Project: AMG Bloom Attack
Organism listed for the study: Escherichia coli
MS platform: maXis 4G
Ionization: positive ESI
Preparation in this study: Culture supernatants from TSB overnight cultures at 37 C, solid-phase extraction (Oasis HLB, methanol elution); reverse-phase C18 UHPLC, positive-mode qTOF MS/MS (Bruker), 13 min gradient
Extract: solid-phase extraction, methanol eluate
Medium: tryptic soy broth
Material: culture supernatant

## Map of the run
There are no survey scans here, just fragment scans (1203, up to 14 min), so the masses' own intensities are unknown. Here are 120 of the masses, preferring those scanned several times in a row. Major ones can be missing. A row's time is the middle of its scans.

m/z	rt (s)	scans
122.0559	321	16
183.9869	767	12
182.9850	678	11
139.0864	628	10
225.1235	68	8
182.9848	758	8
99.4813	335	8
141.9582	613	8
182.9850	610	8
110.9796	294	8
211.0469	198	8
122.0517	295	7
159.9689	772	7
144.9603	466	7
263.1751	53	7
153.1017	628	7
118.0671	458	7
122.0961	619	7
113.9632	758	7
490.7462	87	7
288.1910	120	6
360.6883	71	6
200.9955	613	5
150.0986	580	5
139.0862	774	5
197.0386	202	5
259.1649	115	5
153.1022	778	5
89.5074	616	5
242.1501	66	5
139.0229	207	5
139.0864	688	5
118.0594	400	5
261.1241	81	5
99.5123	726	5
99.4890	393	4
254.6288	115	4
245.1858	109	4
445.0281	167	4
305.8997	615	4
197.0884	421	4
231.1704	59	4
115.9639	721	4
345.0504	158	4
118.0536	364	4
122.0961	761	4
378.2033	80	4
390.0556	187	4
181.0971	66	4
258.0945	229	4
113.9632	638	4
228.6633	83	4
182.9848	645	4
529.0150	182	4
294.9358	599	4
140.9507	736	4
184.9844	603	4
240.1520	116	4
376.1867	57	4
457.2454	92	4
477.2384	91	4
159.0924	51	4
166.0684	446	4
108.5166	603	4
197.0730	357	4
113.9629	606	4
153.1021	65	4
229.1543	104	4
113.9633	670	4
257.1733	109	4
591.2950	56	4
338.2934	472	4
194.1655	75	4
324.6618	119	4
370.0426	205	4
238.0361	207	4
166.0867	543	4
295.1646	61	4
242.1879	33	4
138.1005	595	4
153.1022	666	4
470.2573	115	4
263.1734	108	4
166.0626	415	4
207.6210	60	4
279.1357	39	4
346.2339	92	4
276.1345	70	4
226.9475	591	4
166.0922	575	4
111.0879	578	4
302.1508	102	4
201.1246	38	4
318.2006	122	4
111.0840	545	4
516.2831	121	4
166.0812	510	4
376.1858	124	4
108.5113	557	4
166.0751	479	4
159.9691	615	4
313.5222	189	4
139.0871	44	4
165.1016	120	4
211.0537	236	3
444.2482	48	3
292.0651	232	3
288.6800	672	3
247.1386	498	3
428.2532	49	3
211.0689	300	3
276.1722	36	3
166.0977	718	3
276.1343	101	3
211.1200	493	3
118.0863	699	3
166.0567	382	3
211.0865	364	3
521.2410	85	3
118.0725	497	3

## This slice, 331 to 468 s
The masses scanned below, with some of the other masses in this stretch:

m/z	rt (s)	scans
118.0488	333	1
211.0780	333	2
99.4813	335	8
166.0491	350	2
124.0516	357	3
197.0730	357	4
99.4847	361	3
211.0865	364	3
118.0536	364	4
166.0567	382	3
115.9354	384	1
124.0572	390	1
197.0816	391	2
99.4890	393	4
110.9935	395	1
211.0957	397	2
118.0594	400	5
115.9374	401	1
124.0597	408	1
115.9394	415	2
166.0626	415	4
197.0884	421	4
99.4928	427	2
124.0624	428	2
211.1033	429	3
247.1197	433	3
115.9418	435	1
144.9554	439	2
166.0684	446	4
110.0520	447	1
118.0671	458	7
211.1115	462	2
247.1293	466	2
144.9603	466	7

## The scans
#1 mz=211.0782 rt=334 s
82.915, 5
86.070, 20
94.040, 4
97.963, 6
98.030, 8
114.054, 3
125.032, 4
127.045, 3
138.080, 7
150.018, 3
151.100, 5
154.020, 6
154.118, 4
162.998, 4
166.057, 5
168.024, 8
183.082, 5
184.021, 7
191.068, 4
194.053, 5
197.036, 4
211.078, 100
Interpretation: Neutral losses: CO to 183.082, CH3NO to 166.057.

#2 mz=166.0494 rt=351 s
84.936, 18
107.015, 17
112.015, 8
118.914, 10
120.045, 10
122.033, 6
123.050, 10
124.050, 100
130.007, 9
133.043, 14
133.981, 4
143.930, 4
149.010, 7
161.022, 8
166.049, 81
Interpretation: Ion C8H8NO3+, likely [M+H]+ of C8H7NO3; structure open. This scan alone may not settle the call.
Ranked candidates for C8H7NO3 [M+H]+: Formylanthranilic acid, O=CNc1ccccc1C(=O)O, p=0.18; Noradrenochrome oxidised, O=C1C=C2C(=NCC2O)CC1=O, p=0.07; 2-Hydroxy-4H-benzo[1,4]oxazin-3-one, O=C1Nc2ccccc2OC1O, p=0.04; not listed, p=0.71

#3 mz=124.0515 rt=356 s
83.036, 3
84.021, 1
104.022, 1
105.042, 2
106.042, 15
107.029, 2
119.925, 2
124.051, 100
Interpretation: Composition C5H6N3O+; not identified further. This scan alone may not settle the call.

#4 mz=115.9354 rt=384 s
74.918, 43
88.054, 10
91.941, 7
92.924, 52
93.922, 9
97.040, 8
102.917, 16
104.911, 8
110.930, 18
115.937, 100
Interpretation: Likely inorganic or metal-containing ion.

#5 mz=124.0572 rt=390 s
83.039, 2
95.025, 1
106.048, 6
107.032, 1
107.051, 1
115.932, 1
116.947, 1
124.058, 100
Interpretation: Small ions: 107.032 C3H7O4+, 106.048 C3H8NO3+.

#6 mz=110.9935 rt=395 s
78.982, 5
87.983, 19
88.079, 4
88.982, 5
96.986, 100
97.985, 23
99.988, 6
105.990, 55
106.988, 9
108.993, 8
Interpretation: Likely inorganic or metal-containing ion.

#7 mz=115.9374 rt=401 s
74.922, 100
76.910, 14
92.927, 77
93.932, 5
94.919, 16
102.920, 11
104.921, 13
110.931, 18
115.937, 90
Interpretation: Likely inorganic or metal-containing ion.

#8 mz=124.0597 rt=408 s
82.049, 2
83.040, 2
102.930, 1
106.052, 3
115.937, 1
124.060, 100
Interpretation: Ion formula probably C3H10NO4+. This scan alone may not settle the call.

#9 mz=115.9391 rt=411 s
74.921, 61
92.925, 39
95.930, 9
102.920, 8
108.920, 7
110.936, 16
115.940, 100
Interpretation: Likely inorganic or metal-containing ion.

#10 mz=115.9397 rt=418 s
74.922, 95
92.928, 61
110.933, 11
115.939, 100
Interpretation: Likely inorganic or metal-containing ion.

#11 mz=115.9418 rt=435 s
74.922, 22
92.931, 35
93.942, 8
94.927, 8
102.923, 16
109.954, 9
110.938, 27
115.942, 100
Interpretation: Likely inorganic or metal-containing ion.

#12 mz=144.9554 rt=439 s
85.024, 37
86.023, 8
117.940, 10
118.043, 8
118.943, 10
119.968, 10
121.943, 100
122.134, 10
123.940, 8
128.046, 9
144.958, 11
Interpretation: Likely inorganic or metal-containing ion. This scan alone may not settle the call.

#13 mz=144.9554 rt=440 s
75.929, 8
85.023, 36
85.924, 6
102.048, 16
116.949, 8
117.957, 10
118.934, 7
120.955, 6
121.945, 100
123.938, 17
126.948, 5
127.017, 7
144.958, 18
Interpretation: Likely inorganic or metal-containing ion. This scan alone may not settle the call.

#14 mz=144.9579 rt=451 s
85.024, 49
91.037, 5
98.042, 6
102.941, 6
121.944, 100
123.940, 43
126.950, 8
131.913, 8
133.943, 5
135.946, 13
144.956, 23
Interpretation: Likely inorganic or metal-containing ion.

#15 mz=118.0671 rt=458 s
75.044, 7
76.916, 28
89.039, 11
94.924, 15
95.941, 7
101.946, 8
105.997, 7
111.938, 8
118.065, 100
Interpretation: Small ions: 89.039 C7H5+.

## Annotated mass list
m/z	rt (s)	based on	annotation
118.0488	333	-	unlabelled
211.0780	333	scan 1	unlabelled
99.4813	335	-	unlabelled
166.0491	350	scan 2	probably C8H7NO3 [M+H]+
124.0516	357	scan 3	probably C5H6N3O+
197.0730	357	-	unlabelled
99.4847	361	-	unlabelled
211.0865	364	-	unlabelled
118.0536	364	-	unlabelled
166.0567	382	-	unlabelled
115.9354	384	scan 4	probably an inorganic or metal-containing ion
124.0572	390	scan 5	unlabelled
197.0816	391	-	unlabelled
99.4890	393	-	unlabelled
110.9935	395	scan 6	probably an inorganic or metal-containing ion
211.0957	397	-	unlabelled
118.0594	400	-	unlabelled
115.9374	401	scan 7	probably an inorganic or metal-containing ion
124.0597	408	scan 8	tentatively C3H10NO4+
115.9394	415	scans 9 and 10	probably an inorganic or metal-containing ion
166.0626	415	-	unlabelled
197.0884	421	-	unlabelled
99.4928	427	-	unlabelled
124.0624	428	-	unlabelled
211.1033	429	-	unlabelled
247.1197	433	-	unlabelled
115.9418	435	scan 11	probably an inorganic or metal-containing ion
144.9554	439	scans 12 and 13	probably an inorganic or metal-containing ion
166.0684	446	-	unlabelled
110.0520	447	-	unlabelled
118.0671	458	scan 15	unlabelled
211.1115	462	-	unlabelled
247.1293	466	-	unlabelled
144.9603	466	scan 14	probably an inorganic or metal-containing ion